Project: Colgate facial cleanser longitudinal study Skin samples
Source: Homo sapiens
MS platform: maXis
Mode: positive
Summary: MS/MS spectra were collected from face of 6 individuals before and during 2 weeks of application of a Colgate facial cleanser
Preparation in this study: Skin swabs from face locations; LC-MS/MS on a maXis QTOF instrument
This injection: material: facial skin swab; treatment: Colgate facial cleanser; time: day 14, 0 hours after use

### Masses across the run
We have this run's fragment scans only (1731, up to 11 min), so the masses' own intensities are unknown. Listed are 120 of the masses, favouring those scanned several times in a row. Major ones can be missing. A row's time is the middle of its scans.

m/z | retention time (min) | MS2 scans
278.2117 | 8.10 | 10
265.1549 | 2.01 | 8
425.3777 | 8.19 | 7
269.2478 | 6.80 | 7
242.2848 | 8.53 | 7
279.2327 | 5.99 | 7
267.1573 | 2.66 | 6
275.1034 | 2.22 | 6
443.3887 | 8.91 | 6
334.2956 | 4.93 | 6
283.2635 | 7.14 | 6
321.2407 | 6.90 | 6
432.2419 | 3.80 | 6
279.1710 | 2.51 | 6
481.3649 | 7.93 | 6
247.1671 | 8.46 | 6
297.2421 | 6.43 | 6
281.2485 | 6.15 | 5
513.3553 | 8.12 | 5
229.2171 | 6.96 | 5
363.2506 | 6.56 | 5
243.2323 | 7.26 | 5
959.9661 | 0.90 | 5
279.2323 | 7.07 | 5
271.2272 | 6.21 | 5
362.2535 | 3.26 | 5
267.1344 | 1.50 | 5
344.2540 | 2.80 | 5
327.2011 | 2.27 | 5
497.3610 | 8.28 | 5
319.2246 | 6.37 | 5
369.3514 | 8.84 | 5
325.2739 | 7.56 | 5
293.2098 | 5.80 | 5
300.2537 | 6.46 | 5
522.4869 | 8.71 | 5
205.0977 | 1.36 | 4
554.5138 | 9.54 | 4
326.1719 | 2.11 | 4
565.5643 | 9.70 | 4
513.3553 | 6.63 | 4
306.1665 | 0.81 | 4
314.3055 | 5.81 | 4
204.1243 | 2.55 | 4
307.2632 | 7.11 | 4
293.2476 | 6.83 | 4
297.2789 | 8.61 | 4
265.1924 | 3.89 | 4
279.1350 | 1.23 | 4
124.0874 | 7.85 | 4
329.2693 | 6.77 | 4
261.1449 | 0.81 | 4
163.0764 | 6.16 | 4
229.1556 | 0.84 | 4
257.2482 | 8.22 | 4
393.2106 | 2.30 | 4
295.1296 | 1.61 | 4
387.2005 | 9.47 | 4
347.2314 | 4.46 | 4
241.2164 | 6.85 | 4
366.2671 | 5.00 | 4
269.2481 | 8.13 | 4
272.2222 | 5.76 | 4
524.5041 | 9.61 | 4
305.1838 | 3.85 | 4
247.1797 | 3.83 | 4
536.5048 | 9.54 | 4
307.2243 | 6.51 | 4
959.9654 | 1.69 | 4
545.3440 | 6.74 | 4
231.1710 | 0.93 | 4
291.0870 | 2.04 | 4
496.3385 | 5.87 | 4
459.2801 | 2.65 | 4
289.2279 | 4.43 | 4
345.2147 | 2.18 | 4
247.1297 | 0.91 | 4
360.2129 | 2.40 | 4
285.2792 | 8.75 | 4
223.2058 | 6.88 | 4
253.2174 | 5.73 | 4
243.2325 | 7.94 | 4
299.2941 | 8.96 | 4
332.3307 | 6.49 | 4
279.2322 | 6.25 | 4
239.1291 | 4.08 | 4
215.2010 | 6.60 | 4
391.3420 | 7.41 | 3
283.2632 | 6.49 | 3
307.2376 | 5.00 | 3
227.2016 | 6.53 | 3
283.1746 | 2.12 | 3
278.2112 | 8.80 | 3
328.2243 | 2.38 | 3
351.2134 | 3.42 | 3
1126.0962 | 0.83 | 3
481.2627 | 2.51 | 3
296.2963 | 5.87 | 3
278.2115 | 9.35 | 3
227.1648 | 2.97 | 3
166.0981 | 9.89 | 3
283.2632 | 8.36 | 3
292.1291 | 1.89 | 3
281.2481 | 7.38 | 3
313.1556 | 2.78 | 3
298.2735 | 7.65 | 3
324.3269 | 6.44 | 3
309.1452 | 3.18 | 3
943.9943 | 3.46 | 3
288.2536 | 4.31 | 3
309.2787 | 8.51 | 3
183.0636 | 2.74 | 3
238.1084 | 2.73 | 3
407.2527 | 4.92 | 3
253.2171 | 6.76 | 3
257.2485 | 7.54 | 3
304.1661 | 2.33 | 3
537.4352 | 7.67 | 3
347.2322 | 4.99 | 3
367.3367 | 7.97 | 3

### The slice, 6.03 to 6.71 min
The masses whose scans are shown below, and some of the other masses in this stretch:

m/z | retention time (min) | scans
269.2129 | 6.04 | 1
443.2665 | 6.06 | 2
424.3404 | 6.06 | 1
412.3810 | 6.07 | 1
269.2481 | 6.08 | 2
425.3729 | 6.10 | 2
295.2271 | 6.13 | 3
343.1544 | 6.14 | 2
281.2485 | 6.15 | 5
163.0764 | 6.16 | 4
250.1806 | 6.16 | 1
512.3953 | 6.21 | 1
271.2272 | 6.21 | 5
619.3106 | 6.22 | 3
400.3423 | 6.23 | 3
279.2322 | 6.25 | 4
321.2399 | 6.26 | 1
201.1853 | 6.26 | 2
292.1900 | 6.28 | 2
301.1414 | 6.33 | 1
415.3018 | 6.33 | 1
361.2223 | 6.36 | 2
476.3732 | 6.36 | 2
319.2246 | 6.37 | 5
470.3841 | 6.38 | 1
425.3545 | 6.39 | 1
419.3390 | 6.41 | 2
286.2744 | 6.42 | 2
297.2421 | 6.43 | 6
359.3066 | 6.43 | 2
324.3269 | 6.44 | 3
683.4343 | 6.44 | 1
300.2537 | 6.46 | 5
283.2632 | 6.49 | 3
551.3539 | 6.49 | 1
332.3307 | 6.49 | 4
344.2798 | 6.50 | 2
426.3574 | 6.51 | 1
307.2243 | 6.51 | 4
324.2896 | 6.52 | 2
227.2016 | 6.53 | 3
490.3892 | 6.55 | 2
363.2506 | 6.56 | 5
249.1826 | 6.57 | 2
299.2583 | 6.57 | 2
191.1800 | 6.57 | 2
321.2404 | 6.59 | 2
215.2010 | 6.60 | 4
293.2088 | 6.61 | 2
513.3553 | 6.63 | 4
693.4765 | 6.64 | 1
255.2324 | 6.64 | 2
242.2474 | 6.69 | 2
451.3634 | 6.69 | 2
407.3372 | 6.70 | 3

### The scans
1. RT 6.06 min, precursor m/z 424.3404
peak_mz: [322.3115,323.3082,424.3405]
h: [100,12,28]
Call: Tentative formulas, best first: C25H46NO4+, score 0.51.

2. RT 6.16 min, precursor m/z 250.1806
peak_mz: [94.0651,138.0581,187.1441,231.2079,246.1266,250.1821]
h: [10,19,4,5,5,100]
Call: Tentative composition C15H24NO2+.

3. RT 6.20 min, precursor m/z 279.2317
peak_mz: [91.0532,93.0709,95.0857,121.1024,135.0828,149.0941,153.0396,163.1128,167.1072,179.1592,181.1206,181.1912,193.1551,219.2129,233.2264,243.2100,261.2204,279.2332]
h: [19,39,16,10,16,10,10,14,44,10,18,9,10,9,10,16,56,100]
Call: The ion is C18H31O2+. (p = 1.00).
Assigned peaks:
  91.0532 C7H7+
  93.0709 C7H9+
  95.0857 C7H11+
  163.1128 C11H15O+
  167.1072 C10H15O2+
  181.1206 C11H17O2+
  233.2264 C17H29+
  243.2100 C18H27+
  261.2204 C18H29O+
  279.2332 C18H31O2+ precursor

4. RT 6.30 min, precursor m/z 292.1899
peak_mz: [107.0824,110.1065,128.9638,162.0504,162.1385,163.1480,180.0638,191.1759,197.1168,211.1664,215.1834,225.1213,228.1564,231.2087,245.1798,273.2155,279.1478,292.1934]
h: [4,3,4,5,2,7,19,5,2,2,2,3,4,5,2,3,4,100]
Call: Mass differences fit C5H7NO3 to 163.1480. By mass alone: 163.1480 C12H19+.

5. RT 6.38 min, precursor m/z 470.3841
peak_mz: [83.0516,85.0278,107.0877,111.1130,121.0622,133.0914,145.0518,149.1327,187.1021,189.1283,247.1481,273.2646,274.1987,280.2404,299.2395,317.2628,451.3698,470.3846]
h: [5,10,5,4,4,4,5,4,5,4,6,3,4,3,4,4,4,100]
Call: By mass alone: 149.1327 C11H17+.

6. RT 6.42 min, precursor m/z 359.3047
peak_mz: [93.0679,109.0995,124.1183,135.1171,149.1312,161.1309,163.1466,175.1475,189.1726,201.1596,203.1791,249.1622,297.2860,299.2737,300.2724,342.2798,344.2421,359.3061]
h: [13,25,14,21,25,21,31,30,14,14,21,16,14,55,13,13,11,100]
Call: Tentative composition C23H39N2O+. A better scan would help confirm this. (p = 0.75).
Assigned peaks:
  135.1171 C10H15+
  149.1312 C11H17+
  161.1309 C12H17+
  163.1466 C12H19+
  175.1475 C13H19+
  203.1791 C15H23+
  299.2737 C22H35+
  342.2798 C23H36NO+
  359.3061 C23H39N2O+ precursor

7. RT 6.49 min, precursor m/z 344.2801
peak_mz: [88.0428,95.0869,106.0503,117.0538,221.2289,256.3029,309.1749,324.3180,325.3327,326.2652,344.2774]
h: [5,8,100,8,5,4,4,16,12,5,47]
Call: The ion is C19H38NO4+. (p = 0.98). Class: Carboxylic acids and derivatives.
Assigned peaks:
  106.0503 C3H8NO3+
  117.0538 C5H9O3+
  344.2774 C19H38NO4+ precursor

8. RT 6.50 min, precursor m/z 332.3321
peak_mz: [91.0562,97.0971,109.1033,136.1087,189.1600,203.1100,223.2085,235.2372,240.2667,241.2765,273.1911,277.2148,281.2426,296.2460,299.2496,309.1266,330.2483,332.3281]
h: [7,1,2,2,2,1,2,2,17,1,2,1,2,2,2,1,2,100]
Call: Benzyl-dimethyl-tetradecylammonium, CCCCCCCCCCCCCC[N+](C)(C)Cc1ccccc1 or a close isomer (C23H42N, [M]+). (p = 0.94). Class: Benzene and substituted derivatives.
Possible structures (probability):
  0.43 Benzyl-dimethyl-tetradecylammonium, CCCCCCCCCCCCCC[N+](C)(C)Cc1ccccc1 as [M]+
  0.05 N-benzyl-14-methylpentadecan-1-amine, CC(C)CCCCCCCCCCCCCNCc1ccccc1 as [M+H]+
  0.03 Piptamine(antibiotic), CCCCCCCCCCCCCCCN(C)Cc1ccccc1 as [M+H]+
  0.49 none of these
Assigned peaks:
  240.2667 C16H34N+
  332.3281 C23H42N+ precursor

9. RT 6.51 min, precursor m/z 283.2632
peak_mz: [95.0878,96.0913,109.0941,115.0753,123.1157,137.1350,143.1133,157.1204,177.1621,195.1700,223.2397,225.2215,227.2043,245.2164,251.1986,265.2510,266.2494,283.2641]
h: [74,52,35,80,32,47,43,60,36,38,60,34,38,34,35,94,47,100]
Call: The ion is C18H35O2+. Much of the strong signal is not assigned to this ion.

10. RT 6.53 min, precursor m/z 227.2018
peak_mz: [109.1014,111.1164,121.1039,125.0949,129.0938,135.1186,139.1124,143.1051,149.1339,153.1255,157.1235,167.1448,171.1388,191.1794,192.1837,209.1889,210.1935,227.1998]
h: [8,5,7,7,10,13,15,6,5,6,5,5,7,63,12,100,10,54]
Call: [M+H]+ of C14H26O2; a weak lead is delta-Tetradecalactone, CCCCCCCCCC1CCCC(=O)O1 or something close to it. (p = 0.51). Class: Lactones.
Possible structures for C14H26O2 [M+H]+ (probability):
  0.36 delta-Tetradecalactone, CCCCCCCCCC1CCCC(=O)O1
  0.07 gamma-Tetradecalactone, CCCCCCCCCCC1CCC(=O)O1
  0.04 8-heptyloxocan-2-one, CCCCCCCC1CCCCCC(=O)O1
  0.53 none of these
Assigned peaks:
  109.1014 C8H13+
  111.1164 C8H15+
  125.0949 C8H13O+
  139.1124 C9H15O+
  171.1388 C10H19O2+
  191.1794 C14H23+
  209.1889 C14H25O+
  227.1998 C14H27O2+ precursor

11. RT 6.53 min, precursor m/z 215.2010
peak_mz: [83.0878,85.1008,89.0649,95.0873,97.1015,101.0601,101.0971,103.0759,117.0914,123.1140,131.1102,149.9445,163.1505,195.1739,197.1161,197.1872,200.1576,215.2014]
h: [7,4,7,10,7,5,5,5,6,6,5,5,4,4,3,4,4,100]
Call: Likely formula C13H26O2 ([M+H]+, ion C13H27O2+).

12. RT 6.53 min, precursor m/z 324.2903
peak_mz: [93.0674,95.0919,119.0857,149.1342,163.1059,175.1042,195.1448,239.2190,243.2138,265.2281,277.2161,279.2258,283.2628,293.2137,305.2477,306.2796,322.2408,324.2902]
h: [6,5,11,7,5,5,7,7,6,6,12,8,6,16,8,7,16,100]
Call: Tentative composition C20H38NO2+.

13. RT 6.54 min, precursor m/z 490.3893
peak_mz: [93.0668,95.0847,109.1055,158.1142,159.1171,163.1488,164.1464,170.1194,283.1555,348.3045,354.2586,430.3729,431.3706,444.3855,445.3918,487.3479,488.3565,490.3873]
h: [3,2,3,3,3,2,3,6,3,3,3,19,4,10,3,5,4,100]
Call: Tentative composition C30H52NO4+.

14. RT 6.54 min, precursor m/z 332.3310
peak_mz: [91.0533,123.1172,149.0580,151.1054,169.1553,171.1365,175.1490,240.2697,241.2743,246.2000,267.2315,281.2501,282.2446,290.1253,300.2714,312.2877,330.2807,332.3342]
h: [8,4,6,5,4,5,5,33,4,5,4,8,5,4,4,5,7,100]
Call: Tentative formulas, best first: C23H42N+, score 0.30. By mass alone: 123.1172 C9H15+.

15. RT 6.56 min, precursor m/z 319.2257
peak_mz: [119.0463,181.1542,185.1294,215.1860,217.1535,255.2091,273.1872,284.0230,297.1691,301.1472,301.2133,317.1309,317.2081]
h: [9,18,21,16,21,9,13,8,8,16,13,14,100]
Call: Tentative formulas, best first: C20H31O3+, score 0.68. Assuming C20H31O3+: assigned product ions: 301.2133 C20H29O2+, 255.2091 C19H27+.

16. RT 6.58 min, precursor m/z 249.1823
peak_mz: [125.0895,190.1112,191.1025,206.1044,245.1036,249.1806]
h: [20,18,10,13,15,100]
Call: Comes out with scan 10, and together they fit one molecule, C14H26O2, as [M+H]+ there and [M+Na]+ here. So this ion is probably C14H26NaO2+.

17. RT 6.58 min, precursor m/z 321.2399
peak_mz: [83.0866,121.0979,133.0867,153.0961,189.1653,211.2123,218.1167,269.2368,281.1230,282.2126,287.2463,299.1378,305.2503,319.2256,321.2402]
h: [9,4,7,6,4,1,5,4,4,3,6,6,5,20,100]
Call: Tentative composition C20H33O3+. A better scan would help confirm this.

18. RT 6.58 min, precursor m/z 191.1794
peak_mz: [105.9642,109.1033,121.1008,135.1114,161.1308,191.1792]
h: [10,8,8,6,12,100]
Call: Comes out with scan 10, and together they fit one molecule, C14H26O2, as [M+H]+ there and [M+H-2H2O]+ here. That would make the ion C14H23+.

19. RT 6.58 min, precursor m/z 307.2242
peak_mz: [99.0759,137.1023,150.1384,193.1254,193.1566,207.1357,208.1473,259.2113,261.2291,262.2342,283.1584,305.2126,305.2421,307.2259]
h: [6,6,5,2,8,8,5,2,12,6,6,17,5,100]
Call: Tentative composition C19H31O3+. A better scan would help confirm this.

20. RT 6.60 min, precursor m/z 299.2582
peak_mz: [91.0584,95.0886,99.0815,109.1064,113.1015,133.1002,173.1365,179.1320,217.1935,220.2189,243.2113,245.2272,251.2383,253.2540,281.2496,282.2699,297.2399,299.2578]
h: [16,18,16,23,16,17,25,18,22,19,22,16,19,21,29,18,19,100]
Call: The ion is C18H35O3+.

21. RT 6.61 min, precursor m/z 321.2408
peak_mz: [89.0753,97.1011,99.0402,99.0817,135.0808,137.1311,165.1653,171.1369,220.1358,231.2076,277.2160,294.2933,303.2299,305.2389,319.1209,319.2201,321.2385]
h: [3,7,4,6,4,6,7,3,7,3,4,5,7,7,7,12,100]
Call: Tentative composition C18H34NaO3+. This ion alone may not settle the call.

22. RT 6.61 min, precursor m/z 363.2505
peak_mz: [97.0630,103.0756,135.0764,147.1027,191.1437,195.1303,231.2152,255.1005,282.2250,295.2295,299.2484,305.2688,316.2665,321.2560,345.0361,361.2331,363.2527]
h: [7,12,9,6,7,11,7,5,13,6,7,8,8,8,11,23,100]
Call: Tentative composition C22H35O4+. A better scan would help confirm this.

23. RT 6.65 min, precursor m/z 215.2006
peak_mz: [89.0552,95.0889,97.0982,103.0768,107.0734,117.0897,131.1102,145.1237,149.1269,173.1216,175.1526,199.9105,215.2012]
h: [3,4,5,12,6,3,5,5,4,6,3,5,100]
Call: Likely formula C13H26O2 ([M+H]+, ion C13H27O2+).

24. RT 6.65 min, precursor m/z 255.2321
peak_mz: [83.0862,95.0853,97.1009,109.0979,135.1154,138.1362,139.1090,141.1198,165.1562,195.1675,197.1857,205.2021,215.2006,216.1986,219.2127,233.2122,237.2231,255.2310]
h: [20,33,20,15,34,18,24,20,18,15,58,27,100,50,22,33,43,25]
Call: Likely formula C16H30O2 ([M+H]+, ion C16H31O2+).

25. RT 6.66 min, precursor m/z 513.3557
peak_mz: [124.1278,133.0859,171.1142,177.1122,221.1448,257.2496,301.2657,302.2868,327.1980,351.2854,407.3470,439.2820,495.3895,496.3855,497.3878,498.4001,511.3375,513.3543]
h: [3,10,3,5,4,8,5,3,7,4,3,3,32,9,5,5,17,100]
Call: Tentative composition C30H50NaO5+. A better scan would help confirm this.

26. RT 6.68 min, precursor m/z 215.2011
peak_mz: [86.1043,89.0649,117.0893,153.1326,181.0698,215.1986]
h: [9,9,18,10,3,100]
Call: The ion is C13H27O2+. A better scan would help confirm this.

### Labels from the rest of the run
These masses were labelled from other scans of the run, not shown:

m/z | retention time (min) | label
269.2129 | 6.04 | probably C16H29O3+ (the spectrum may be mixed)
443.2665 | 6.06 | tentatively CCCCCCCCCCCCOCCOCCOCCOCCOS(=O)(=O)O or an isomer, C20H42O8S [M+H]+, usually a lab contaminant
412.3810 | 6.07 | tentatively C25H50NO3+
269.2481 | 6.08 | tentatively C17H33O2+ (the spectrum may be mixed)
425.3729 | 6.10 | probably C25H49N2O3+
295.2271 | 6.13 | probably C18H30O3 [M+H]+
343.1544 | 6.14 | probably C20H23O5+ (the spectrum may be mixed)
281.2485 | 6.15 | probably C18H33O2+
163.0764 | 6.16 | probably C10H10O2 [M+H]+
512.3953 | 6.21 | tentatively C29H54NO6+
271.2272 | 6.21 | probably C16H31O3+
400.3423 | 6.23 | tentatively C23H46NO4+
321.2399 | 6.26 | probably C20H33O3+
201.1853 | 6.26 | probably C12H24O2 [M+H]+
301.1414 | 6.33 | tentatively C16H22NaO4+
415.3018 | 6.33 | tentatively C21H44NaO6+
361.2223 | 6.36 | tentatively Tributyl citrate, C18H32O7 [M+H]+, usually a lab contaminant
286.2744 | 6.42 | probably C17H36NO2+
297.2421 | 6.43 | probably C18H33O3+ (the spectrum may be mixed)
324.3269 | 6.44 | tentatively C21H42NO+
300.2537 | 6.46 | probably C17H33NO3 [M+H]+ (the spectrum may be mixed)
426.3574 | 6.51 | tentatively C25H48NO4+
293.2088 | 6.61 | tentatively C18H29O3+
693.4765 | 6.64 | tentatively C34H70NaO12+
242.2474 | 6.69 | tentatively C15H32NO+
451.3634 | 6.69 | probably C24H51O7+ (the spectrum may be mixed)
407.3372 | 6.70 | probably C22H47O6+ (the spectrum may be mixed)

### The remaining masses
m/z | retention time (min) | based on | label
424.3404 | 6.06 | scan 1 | unlabelled
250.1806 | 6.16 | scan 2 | tentatively C15H24NO2+
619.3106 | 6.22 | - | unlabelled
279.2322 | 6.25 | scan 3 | C18H31O2+
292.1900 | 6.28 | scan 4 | unlabelled
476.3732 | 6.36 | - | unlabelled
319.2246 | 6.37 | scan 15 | unlabelled
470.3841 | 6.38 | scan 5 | unlabelled
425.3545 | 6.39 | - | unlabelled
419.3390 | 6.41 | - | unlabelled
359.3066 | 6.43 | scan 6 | tentatively C23H39N2O+
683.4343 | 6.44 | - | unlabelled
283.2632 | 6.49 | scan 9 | probably C18H35O2+ (the spectrum may be mixed)
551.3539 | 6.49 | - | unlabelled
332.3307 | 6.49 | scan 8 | Benzyl-dimethyl-tetradecylammonium or an isomer, C23H42N [M]+, usually a lab contaminant
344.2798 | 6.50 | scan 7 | C19H38NO4+
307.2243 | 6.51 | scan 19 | tentatively C19H31O3+
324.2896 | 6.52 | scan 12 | tentatively C20H38NO2+
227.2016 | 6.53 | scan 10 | tentatively delta-Tetradecalactone or an isomer, C14H26O2 [M+H]+
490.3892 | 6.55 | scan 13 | tentatively C30H52NO4+
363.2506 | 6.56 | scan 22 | tentatively C22H35O4+
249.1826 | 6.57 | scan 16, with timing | probably [M+Na]+ of the molecule that gives 227.2016 (tentatively delta-Tetradecalactone or an isomer)
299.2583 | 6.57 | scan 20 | probably C18H35O3+
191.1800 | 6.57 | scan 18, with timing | probably [M+H-2H2O]+ of the molecule that gives 227.2016 (tentatively delta-Tetradecalactone or an isomer)
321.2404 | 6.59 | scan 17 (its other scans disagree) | tentatively C20H33O3+
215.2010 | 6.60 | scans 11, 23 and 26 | probably C13H26O2 [M+H]+
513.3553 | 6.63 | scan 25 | tentatively C30H50NaO5+
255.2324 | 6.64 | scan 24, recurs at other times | probably C16H30O2 [M+H]+ (perhaps background, or a peak's tail)

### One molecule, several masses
- At 6.53 min, 3 masses probably come from one molecule, tentatively delta-Tetradecalactone or an isomer (C14H26O2): 227.2016 [M+H]+, 249.1826 [M+Na]+ and 191.1800 [M+H-2H2O]+.